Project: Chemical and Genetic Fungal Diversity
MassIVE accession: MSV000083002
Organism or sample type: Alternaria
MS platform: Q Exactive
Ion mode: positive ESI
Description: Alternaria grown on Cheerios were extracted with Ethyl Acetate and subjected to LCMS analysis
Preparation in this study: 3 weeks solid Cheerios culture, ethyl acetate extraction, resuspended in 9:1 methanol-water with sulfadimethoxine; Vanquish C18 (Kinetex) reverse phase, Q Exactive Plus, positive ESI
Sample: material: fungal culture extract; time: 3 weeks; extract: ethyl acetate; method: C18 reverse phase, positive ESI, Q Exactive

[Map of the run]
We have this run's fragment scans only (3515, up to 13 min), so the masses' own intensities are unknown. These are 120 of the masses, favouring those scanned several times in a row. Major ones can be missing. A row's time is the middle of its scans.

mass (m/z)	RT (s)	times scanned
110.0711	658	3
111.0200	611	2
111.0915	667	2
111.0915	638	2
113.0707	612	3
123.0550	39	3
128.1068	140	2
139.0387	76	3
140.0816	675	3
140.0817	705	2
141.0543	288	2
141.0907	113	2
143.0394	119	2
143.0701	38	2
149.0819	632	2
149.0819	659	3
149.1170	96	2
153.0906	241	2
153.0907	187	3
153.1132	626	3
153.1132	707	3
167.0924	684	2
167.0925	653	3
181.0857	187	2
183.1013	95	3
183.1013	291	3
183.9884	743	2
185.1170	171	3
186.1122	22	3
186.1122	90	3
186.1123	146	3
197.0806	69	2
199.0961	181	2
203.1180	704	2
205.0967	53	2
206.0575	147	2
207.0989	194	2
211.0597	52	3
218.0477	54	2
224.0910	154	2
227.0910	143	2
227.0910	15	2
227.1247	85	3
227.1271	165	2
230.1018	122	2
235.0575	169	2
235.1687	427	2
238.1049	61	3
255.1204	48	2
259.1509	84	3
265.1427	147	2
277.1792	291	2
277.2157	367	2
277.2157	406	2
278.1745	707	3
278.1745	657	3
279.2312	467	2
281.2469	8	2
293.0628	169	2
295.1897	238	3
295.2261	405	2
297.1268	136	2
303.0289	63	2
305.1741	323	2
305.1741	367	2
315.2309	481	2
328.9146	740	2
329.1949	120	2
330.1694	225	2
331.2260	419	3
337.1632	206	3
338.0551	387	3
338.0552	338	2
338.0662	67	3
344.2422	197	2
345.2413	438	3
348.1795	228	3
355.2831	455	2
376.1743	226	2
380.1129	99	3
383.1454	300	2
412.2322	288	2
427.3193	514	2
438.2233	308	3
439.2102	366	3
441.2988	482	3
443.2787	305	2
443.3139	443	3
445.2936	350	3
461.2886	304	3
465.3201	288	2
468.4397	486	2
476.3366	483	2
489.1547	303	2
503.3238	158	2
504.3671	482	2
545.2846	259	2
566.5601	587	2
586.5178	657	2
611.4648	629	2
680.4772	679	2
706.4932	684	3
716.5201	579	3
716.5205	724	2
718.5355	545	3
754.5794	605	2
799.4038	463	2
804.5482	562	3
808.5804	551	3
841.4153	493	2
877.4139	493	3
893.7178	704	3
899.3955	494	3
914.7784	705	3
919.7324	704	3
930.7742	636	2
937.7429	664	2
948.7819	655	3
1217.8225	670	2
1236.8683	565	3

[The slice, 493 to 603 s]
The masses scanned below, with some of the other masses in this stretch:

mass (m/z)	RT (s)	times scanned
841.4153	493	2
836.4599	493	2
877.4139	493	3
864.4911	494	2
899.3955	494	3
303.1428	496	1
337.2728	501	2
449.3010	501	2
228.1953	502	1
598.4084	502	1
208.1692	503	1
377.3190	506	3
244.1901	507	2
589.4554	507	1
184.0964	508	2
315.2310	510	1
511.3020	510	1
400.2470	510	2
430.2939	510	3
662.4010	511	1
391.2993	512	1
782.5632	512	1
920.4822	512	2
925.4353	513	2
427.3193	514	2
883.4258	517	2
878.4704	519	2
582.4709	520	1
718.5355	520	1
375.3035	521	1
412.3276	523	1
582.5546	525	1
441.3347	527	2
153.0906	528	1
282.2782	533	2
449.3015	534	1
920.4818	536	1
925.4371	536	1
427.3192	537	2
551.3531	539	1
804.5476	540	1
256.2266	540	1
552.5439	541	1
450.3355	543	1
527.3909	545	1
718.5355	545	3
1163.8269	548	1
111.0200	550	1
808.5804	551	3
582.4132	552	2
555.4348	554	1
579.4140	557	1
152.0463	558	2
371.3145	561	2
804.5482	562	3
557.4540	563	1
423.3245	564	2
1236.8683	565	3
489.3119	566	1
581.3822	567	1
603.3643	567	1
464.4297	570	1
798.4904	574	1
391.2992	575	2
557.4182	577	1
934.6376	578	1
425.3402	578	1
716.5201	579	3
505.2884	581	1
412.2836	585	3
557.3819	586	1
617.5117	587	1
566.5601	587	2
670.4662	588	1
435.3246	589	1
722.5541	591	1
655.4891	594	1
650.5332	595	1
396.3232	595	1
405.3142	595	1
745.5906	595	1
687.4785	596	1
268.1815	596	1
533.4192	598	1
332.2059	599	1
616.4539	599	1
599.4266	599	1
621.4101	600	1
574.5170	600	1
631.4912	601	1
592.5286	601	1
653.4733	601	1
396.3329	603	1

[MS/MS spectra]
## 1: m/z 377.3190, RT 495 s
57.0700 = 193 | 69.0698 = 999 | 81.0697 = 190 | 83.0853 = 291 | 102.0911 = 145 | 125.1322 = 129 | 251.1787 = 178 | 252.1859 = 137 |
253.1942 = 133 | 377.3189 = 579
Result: Ion formula C28H41+; adduct and structure open. Likely class: Steroids and steroid derivatives.
Fragment ions:
m/z 57.0700 C4H9+
m/z 69.0698 C5H9+
m/z 81.0697 C6H9+
m/z 83.0853 C6H11+
m/z 125.1322 C9H17+
m/z 251.1787 C19H23+
m/z 252.1859 C19H24+•
m/z 253.1942 C19H25+
m/z 377.3189 C28H41+ (precursor)

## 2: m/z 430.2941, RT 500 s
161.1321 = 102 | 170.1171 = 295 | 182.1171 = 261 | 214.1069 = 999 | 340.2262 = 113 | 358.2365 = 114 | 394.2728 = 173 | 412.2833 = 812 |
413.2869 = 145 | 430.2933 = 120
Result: [M+H]+ of C26H39NO4; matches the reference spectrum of CCC(C)c1c(O)c(C(=O)C2C3C(C)CC(C)CC3C=CC2C2(C)OC2C)c(O)n1C.
Fragment ions:
m/z 161.1321 C12H17+
m/z 170.1171 C9H16NO2+ (piece *c1c(O)c(C(C)CC)n(C)c1O)
m/z 182.1171 C10H16NO2+
m/z 214.1069 C10H16NO4+
m/z 340.2262 C22H30NO2+ (loss of C4H10O2)
m/z 358.2365 C22H32NO3+ (piece *C1C=CC2CC(C)CC(C)C2C1C(=O)c1c(O)c(C(C)CC)n(C)c1O)
m/z 394.2728 C26H36NO2+ (loss of 2 H2O)
m/z 412.2833 C26H38NO3+ (loss of H2O)
m/z 430.2933 C26H40NO4+ (precursor)

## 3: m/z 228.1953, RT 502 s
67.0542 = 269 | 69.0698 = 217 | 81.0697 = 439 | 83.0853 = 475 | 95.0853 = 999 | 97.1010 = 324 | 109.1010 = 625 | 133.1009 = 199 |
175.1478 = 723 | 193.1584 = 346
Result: Ion formula C13H26NO2+; adduct and structure open. Likely class: Fatty Acyls.
Fragment ions:
m/z 67.0542 C5H7+
m/z 69.0698 C5H9+
m/z 81.0697 C6H9+
m/z 83.0853 C6H11+
m/z 95.0853 C7H11+
m/z 97.1010 C7H13+
m/z 109.1010 C8H13+
m/z 133.1009 C10H13+
m/z 175.1478 C13H19+ (loss of 2 H2O + NH3)
m/z 193.1584 C13H21O+ (loss of H2O + NH3)

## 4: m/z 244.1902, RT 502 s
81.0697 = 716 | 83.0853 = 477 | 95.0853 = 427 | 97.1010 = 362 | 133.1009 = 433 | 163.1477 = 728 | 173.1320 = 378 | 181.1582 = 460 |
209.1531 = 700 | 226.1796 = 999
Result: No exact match. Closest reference: Brassylic acid, O=C(O)CCCCCCCCCCCC(=O)O ([M+H]+ 245.1747), shifted by -0.9840 (+HN -O). 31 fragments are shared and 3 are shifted. So [M+H]+ of C13H25NO3. Probably O replaced by NH (such as acid to amide); the site is not known. The link is tentative.
Fragment ions:
m/z 81.0697 C6H9+
m/z 83.0853 C6H11+
m/z 95.0853 C7H11+
m/z 97.1010 C7H13+
m/z 163.1477 C12H19+
m/z 173.1320 C13H17+
m/z 181.1582 C12H21O+ (loss of CH5NO2)
m/z 209.1531 C13H21O2+ (loss of H2O + NH3)
m/z 226.1796 C13H24NO2+ (loss of H2O)

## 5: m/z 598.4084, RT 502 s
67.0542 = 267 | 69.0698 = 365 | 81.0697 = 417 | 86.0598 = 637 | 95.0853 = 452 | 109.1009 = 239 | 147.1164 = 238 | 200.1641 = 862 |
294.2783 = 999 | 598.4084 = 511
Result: Ion formula C36H56NO6+; adduct and structure open.
Fragment ions:
m/z 67.0542 C5H7+
m/z 69.0698 C5H9+
m/z 81.0697 C6H9+
m/z 86.0598 C4H8NO+
m/z 95.0853 C7H11+
m/z 109.1009 C8H13+
m/z 147.1164 C11H15+
m/z 200.1641 C11H22NO2+
m/z 294.2783 C19H36NO+
m/z 598.4084 C36H56NO6+ (precursor)

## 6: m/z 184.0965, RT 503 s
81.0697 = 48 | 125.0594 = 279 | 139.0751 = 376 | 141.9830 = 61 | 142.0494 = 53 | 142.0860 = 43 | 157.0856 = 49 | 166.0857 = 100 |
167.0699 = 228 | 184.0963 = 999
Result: Ion formula C9H14NO3+; adduct and structure open. May be an in-source fragment.
Fragment ions:
m/z 81.0697 C6H9+
m/z 125.0594 C7H9O2+ (loss of C2H5NO)
m/z 139.0751 C8H11O2+ (loss of CH3NO)
m/z 142.0494 C6H8NO3+ (loss of C3H6)
m/z 142.0860 C7H12NO2+ (loss of C2H2O)
m/z 157.0856 C8H13O3+ (loss of HCN)
m/z 166.0857 C9H12NO2+ (loss of H2O)
m/z 167.0699 C9H11O3+ (loss of NH3)
m/z 184.0963 C9H14NO3+ (precursor)

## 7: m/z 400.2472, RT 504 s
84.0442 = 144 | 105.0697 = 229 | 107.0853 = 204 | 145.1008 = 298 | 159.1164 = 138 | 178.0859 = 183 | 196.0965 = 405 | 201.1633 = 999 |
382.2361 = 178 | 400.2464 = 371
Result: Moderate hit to Altersetin, CC=CC=CC1C=CC2CC(C)CCC2C1(C)C(O)=C1C(=O)C(C(C)O)N=C1O; C24H33NO4 as [M+H]+. The formula is firmer than the structure. Could also be CC=CC=CC1C=CC2CC(C)CCC2C1(C)C(=O)c1c(O)[nH]c(C(C)O)c1O. Belongs to Organoheterocyclic compounds > Pyrrolines.
Fragment ions:
m/z 84.0442 C4H6NO+
m/z 105.0697 C8H9+
m/z 107.0853 C8H11+
m/z 145.1008 C11H13+
m/z 159.1164 C12H15+
m/z 178.0859 C10H12NO2+
m/z 196.0965 C10H14NO3+
m/z 201.1633 C15H21+
m/z 382.2361 C24H32NO3+ (loss of H2O)
m/z 400.2464 C24H34NO4+ (precursor)

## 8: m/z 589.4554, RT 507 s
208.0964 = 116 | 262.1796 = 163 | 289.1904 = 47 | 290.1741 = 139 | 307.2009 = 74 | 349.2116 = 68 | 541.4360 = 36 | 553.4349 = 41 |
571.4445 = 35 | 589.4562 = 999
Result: Formula C35H60N2O5 ([M+H]+), rings plus double bonds: 7. No structure assigned.
Fragment ions:
m/z 208.0964 C11H14NO3+
m/z 262.1796 C16H24NO2+
m/z 289.1904 C17H25N2O2+
m/z 290.1741 C17H24NO3+
m/z 307.2009 C17H27N2O3+
m/z 349.2116 C19H29N2O4+
m/z 541.4360 C34H57N2O3+ (loss of CH4O2)
m/z 553.4349 C35H57N2O3+ (loss of 2 H2O)
m/z 571.4445 C35H59N2O4+ (loss of H2O)
m/z 589.4562 C35H61N2O5+ (precursor)

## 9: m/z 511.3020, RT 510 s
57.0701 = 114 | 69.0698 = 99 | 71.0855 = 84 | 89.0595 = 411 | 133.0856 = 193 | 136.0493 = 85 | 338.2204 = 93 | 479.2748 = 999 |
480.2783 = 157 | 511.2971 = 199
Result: Ion C29H44NaO6+, likely [M+Na]+ of C29H44O6; structure open.
Fragment ions:
m/z 57.0701 C4H9+
m/z 69.0698 C5H9+
m/z 71.0855 C5H11+
m/z 479.2748 C28H40NaO5+ (loss of CH4O)
m/z 511.2971 C29H44NaO6+ (precursor)

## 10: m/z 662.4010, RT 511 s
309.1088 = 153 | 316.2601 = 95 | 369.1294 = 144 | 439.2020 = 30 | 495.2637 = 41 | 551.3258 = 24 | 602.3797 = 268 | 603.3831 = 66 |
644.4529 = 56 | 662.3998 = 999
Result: Best ion formula, uncertain: C38H57NNaO7+. Likely class: Prenol lipids.
Fragment ions:
m/z 309.1088 C17H18NaO4+
m/z 316.2601 C19H35NNaO+
m/z 369.1294 C19H22NaO6+
m/z 602.3797 C36H53NNaO5+ (loss of C2H4O2)
m/z 662.3998 C38H57NNaO7+ (precursor)

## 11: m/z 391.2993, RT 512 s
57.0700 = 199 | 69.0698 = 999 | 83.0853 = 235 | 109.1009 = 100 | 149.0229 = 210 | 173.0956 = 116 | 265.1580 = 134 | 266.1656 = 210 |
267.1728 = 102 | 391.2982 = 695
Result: Best ion formula, uncertain: C28H39O+. Another ion of the same compound would help confirm this.
Fragment ions:
m/z 57.0700 C4H9+
m/z 69.0698 C5H9+
m/z 83.0853 C6H11+
m/z 109.1009 C8H13+
m/z 173.0956 C12H13O+
m/z 265.1580 C19H21O+
m/z 266.1656 C19H22O+•
m/z 267.1728 C19H23O+
m/z 391.2982 C28H39O+ (precursor)

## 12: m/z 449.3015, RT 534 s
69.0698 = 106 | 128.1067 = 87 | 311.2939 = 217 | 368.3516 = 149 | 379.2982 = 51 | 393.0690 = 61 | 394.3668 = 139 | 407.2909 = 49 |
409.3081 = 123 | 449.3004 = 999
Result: Ion formula C28H42NaO3+; adduct and structure open. Another ion of the same compound would help confirm this.
Fragment ions:
m/z 69.0698 C5H9+
m/z 311.2939 C20H39O2+
m/z 379.2982 C27H39O+ (loss of CH3NaO2)
m/z 407.2909 C26H40NaO2+ (loss of C2H2O)
m/z 449.3004 C28H42NaO3+ (precursor)

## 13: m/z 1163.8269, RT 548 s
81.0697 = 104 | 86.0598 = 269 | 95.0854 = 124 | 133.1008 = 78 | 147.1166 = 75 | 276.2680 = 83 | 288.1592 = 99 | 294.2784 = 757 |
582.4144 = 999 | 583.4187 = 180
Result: Possibly a dimer of the ion at 582.4144. By mass alone: 147.1166 C11H15+, 133.1008 C10H13+, 95.0854 C7H11+, 86.0598 C4H8NO+, 81.0697 C6H9+. Formula: undetermined. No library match.

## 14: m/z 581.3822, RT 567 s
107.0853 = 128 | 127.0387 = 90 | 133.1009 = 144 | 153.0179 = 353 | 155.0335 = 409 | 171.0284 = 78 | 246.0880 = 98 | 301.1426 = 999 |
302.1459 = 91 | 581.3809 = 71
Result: Best ion formula, uncertain: C36H53O6+.
Fragment ions:
m/z 107.0853 C8H11+
m/z 127.0387 C6H7O3+
m/z 133.1009 C10H13+
m/z 153.0179 C7H5O4+
m/z 155.0335 C7H7O4+
m/z 171.0284 C7H7O5+
m/z 301.1426 C18H21O4+
m/z 581.3809 C36H53O6+ (precursor)

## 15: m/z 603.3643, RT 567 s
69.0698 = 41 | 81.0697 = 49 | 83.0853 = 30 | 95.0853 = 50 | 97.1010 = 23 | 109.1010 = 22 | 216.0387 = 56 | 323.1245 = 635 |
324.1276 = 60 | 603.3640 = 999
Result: Ion C36H52NaO6+, likely [M+Na]+ of C36H52O6; structure open.
Chance of each structure for C36H52O6 [M+Na]+:
0.04 CCCCCC=CCC=CCCCCCCCC(=O)Oc1cc(OC)c2c(c1C=O)OC(C)(CC(=O)C=C(C)C)CC2
0.04 CCCCCC=CCC=CCCCCCCCC(=O)Oc1cc(O)cc2c1C(=O)OC(C)CCCC(=O)CCCC=C2 (in silico)
0.04 CCCCCC=CCC=CCCCCCCCC(=O)Oc1cc(O)c2c(c1)C=CCCCC(=O)CCCC(C)OC2=O (in silico)
0.88 not listed
Fragment ions:
m/z 69.0698 C5H9+
m/z 81.0697 C6H9+
m/z 83.0853 C6H11+
m/z 95.0853 C7H11+
m/z 323.1245 C18H20NaO4+
m/z 603.3640 C36H52NaO6+ (precursor)

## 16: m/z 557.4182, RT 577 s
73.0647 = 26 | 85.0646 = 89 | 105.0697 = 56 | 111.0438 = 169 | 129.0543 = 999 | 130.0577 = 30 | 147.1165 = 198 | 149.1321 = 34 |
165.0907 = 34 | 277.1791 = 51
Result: Best ion formula, uncertain: C35H57O5+.
Fragment ions:
m/z 85.0646 C5H9O+
m/z 105.0697 C8H9+
m/z 111.0438 C6H7O2+
m/z 129.0543 C6H9O3+
m/z 147.1165 C11H15+
m/z 277.1791 C17H25O3+

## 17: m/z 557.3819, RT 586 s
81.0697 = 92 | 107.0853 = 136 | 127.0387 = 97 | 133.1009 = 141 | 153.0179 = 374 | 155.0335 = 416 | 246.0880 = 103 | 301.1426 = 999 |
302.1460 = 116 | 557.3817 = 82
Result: Ion C34H53O6+, likely [M+H]+ of C34H52O6; structure open.
Fragment ions:
m/z 81.0697 C6H9+
m/z 107.0853 C8H11+
m/z 127.0387 C6H7O3+
m/z 133.1009 C10H13+
m/z 153.0179 C7H5O4+
m/z 155.0335 C7H7O4+
m/z 246.0880 C14H14O4+•
m/z 301.1426 C18H21O4+
m/z 557.3817 C34H53O6+ (precursor)

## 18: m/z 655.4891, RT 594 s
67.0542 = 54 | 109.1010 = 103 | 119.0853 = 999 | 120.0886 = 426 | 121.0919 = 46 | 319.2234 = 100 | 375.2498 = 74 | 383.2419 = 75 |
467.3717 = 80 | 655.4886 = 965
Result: Best ion formula, uncertain: C39H68NaO6+.
Fragment ions:
m/z 67.0542 C5H7+
m/z 109.1010 C8H13+
m/z 119.0853 C9H11+
m/z 319.2234 C18H32NaO3+
m/z 375.2498 C21H36NaO4+
m/z 383.2419 C21H35O6+
m/z 467.3717 C28H51O5+
m/z 655.4886 C39H68NaO6+ (precursor)

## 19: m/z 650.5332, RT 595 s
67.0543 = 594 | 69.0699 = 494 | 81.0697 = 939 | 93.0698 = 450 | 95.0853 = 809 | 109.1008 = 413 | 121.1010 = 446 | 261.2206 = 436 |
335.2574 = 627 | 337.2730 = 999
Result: Best ion formula, uncertain: C39H72NO6+.
Fragment ions:
m/z 67.0543 C5H7+
m/z 69.0699 C5H9+
m/z 81.0697 C6H9+
m/z 93.0698 C7H9+
m/z 95.0853 C7H11+
m/z 109.1008 C8H13+
m/z 121.1010 C9H13+
m/z 261.2206 C18H29O+
m/z 335.2574 C21H35O3+
m/z 337.2730 C21H37O3+

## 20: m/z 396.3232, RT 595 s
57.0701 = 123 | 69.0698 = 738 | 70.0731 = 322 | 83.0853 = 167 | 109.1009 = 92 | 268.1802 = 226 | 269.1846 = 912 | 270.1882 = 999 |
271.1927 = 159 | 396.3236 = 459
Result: By mass alone: 109.1009 C8H13+, 83.0853 C6H11+, 69.0698 C5H9+, 57.0701 C4H9+. Formula: undetermined. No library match.

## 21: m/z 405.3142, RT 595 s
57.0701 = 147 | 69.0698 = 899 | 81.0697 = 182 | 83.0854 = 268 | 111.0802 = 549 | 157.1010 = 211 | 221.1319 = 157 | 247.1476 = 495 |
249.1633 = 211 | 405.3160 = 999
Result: Best ion formula, uncertain: C29H41O+. Another ion of the same compound would help confirm this.
Fragment ions:
m/z 57.0701 C4H9+
m/z 69.0698 C5H9+
m/z 81.0697 C6H9+
m/z 83.0854 C6H11+
m/z 111.0802 C7H11O+
m/z 157.1010 C12H13+
m/z 221.1319 C17H17+
m/z 247.1476 C19H19+
m/z 249.1633 C19H21+
m/z 405.3160 C29H41O+ (precursor)

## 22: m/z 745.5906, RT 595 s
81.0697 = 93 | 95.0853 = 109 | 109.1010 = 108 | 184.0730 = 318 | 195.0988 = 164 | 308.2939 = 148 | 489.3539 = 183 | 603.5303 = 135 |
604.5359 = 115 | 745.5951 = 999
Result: By mass alone: 109.1010 C8H13+, 95.0853 C7H11+, 81.0697 C6H9+. Formula: undetermined. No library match.

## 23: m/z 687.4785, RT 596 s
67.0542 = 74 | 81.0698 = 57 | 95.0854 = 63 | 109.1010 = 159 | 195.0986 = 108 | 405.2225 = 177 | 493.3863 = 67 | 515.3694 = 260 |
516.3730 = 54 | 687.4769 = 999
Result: Best ion formula, uncertain: C39H68NaO8+.
Fragment ions:
m/z 67.0542 C5H7+
m/z 81.0698 C6H9+
m/z 95.0854 C7H11+
m/z 109.1010 C8H13+
m/z 195.0986 C9H16NaO3+
m/z 405.2225 C21H34NaO6+
m/z 515.3694 C30H52NaO5+
m/z 687.4769 C39H68NaO8+ (precursor)

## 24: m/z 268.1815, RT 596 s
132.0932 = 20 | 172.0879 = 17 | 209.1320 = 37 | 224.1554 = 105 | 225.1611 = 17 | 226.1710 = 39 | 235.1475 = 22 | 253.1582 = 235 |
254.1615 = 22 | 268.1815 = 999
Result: Probably not a sample metabolite as such: calcium adduct ion, CaC13H28N2O+.

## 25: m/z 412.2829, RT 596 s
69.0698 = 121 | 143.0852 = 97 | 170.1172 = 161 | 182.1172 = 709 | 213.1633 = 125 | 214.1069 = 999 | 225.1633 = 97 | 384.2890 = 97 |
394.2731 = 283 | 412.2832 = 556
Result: Ion formula C26H38NO3+; adduct and structure open. Likely class: Prenol lipids.
Fragment ions:
m/z 69.0698 C5H9+
m/z 143.0852 C11H11+
m/z 170.1172 C9H16NO2+
m/z 182.1172 C10H16NO2+
m/z 213.1633 C16H21+
m/z 225.1633 C17H21+
m/z 384.2890 C25H38NO2+ (loss of CO)
m/z 394.2731 C26H36NO2+ (loss of H2O)
m/z 412.2832 C26H38NO3+ (precursor)

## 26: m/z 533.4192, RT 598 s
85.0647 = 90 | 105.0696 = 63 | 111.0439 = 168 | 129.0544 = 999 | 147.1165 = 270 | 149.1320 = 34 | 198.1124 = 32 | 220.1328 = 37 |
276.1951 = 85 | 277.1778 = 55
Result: Best ion formula, uncertain: C33H57O5+.
Fragment ions:
m/z 85.0647 C5H9O+
m/z 105.0696 C8H9+
m/z 111.0439 C6H7O2+
m/z 129.0544 C6H9O3+
m/z 147.1165 C11H15+

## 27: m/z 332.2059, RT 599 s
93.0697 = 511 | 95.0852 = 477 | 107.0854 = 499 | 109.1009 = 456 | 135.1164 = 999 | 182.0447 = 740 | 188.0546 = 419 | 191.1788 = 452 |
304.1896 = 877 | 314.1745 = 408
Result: Best ion formula, uncertain: C16H30NO6+. A better scan would help confirm this.
Fragment ions:
m/z 93.0697 C7H9+
m/z 95.0852 C7H11+
m/z 107.0854 C8H11+
m/z 109.1009 C8H13+
m/z 135.1164 C10H15+
m/z 182.0447 C8H8NO4+
m/z 188.0546 C7H10NO5+
m/z 191.1788 C14H23+

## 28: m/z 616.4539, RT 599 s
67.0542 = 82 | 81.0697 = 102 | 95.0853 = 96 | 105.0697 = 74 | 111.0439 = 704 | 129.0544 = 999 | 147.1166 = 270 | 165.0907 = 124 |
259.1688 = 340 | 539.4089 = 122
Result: By mass alone: 147.1166 C11H15+, 129.0544 C6H9O3+, 111.0439 C6H7O2+, 105.0697 C8H9+, 95.0853 C7H11+, 81.0697 C6H9+, 67.0542 C5H7+. Candidate ion formulas, none certain: C37H62NO6+, score 0.30. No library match.

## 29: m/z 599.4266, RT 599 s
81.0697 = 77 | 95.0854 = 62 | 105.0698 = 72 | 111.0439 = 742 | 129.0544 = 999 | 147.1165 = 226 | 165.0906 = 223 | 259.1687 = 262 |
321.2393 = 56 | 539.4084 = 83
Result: By mass alone: 147.1165 C11H15+, 129.0544 C6H9O3+, 111.0439 C6H7O2+, 105.0698 C8H9+, 95.0854 C7H11+, 81.0697 C6H9+. Formula: undetermined. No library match.

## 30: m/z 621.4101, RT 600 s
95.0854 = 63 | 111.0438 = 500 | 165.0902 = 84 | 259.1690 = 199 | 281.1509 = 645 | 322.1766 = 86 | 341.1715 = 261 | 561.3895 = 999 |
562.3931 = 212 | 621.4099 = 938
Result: Precursor loses C2H4O2 to 561.3895. By mass alone: 111.0438 C6H7O2+, 95.0854 C7H11+. Formula: undetermined. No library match.

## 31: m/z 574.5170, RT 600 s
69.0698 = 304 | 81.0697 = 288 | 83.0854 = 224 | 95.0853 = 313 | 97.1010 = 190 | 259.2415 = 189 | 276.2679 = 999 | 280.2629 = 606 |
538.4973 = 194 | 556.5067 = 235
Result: Best ion formula, uncertain: C37H68NO3+.
Fragment ions:
m/z 69.0698 C5H9+
m/z 81.0697 C6H9+
m/z 83.0854 C6H11+
m/z 95.0853 C7H11+
m/z 97.1010 C7H13+
m/z 259.2415 C19H31+
m/z 276.2679 C19H34N+
m/z 280.2629 C18H34NO+
m/z 538.4973 C37H64NO+ (loss of 2 H2O)
m/z 556.5067 C37H66NO2+ (loss of H2O)

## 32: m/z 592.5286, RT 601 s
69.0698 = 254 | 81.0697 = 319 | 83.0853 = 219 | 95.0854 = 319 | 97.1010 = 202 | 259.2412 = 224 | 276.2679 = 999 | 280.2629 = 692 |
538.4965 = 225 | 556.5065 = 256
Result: Best ion formula, uncertain: C37H70NO4+.
Fragment ions:
m/z 69.0698 C5H9+
m/z 81.0697 C6H9+
m/z 83.0853 C6H11+
m/z 95.0854 C7H11+
m/z 97.1010 C7H13+
m/z 259.2412 C19H31+
m/z 276.2679 C19H34N+
m/z 280.2629 C18H34NO+
m/z 538.4965 C37H64NO+ (loss of 3 H2O)
m/z 556.5065 C37H66NO2+ (loss of 2 H2O)

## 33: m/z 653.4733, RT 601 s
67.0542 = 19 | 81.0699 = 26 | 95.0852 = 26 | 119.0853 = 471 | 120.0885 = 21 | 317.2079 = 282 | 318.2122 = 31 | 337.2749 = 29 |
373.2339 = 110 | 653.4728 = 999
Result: Best ion formula, uncertain: C39H66NaO6+.
Fragment ions:
m/z 67.0542 C5H7+
m/z 81.0699 C6H9+
m/z 95.0852 C7H11+
m/z 119.0853 C9H11+
m/z 317.2079 C18H30NaO3+
m/z 373.2339 C21H34NaO4+
m/z 653.4728 C39H66NaO6+ (precursor)

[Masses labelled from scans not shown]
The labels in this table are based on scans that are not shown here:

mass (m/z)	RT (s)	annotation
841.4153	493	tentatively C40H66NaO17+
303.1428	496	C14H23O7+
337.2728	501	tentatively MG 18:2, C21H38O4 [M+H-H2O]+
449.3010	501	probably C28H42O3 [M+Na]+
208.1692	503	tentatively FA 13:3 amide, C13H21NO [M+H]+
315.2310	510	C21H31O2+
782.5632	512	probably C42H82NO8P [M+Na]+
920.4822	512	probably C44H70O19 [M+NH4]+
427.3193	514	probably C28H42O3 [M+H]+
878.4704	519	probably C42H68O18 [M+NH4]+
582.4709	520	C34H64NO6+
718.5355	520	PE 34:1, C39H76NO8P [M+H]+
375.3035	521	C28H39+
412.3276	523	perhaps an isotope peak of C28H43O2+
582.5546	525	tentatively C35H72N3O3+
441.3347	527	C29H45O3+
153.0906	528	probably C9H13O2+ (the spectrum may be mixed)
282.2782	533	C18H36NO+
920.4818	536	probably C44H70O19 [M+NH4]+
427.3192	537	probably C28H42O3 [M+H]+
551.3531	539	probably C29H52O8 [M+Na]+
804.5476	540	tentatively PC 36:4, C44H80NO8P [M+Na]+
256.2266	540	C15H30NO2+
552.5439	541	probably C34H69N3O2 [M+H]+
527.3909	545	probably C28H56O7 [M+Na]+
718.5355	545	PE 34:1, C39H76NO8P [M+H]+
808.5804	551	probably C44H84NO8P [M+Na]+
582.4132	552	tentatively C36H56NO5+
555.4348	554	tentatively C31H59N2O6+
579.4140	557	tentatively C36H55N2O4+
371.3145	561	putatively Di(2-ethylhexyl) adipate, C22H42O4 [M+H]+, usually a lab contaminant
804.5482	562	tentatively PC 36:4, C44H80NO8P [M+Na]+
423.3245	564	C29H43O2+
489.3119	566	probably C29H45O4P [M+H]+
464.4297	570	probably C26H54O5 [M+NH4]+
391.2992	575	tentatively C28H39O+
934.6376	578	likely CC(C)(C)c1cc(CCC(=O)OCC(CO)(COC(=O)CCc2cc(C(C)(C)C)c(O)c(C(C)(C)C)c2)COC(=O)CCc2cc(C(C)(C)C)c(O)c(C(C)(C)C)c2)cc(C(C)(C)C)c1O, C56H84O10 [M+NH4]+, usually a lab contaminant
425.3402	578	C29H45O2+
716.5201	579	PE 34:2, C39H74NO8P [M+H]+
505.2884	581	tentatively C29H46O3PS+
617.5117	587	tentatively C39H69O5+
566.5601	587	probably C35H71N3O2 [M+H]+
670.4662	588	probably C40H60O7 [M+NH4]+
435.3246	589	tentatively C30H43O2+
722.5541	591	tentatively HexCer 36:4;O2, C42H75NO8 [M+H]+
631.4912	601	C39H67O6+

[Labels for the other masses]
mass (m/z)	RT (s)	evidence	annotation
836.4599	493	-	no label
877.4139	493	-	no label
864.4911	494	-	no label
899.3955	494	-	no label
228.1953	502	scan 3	C13H26NO2+
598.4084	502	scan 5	C36H56NO6+
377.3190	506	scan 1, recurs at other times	C28H41+ (perhaps background, or a peak's tail)
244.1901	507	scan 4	probably C13H25NO3 [M+H]+
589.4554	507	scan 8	probably C35H60N2O5 [M+H]+
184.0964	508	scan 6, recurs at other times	C9H14NO3+ (perhaps background, or a peak's tail)
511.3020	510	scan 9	probably C29H44O6 [M+Na]+
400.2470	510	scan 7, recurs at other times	tentatively Altersetin or an isomer, C24H33NO4 [M+H]+ (perhaps background, or a peak's tail)
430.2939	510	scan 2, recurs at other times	putatively CCC(C)c1c(O)c(C(=O)C2C3C(C)CC(C)CC3C=CC2C2(C)OC2C)c(O)n1C, C26H39NO4 [M+H]+ (perhaps background, or a peak's tail)
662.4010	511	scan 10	tentatively C38H57NNaO7+
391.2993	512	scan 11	tentatively C28H39O+
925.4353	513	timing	probably [M+Na]+ of the molecule that gives 920.4822 (C44H70O19)
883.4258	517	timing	probably [M+Na]+ of the molecule that gives 878.4704 (C42H68O18)
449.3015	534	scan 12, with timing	probably [M+Na]+ of the molecule that gives 427.3192 (C28H42O3)
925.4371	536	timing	probably [M+Na]+ of the molecule that gives 920.4818 (C44H70O19)
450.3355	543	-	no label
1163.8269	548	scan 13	no label
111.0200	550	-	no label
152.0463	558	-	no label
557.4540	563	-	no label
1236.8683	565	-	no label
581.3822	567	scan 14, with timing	probably [M+H]+ of the molecule that gives 603.3643 (C36H52O6)
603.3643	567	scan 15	probably C36H52O6 [M+Na]+
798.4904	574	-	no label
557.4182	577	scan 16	tentatively C35H57O5+
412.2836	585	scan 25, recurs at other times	C26H38NO3+ (perhaps background, or a peak's tail)
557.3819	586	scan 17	probably C34H52O6 [M+H]+
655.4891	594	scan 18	tentatively C39H68NaO6+
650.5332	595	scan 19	tentatively C39H72NO6+
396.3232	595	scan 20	no label
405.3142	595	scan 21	tentatively C29H41O+
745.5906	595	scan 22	no label
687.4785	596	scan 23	tentatively C39H68NaO8+
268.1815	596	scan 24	probably a calcium adduct ion
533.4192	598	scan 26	tentatively C33H57O5+
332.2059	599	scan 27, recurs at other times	tentatively C16H30NO6+ (perhaps background, or a peak's tail)
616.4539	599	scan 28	no label
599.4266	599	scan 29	no label
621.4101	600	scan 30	no label
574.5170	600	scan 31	tentatively C37H68NO3+
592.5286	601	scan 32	tentatively C37H70NO4+
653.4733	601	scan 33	tentatively C39H66NaO6+
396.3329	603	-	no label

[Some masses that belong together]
- At 512 s, 2 masses probably come from one molecule, C44H70O19: 920.4822 [M+NH4]+ and 925.4353 [M+Na]+.
- At 519 s, 2 masses probably come from one molecule, C42H68O18: 878.4704 [M+NH4]+ and 883.4258 [M+Na]+.
- At 536 s, 2 masses probably come from one molecule, C44H70O19: 920.4818 [M+NH4]+ and 925.4371 [M+Na]+.
- At 537 s, 2 masses probably come from one molecule, C28H42O3: 427.3192 [M+H]+ and 449.3015 [M+Na]+.
- At 567 s, 2 masses probably come from one molecule, C36H52O6: 603.3643 [M+Na]+ and 581.3822 [M+H]+.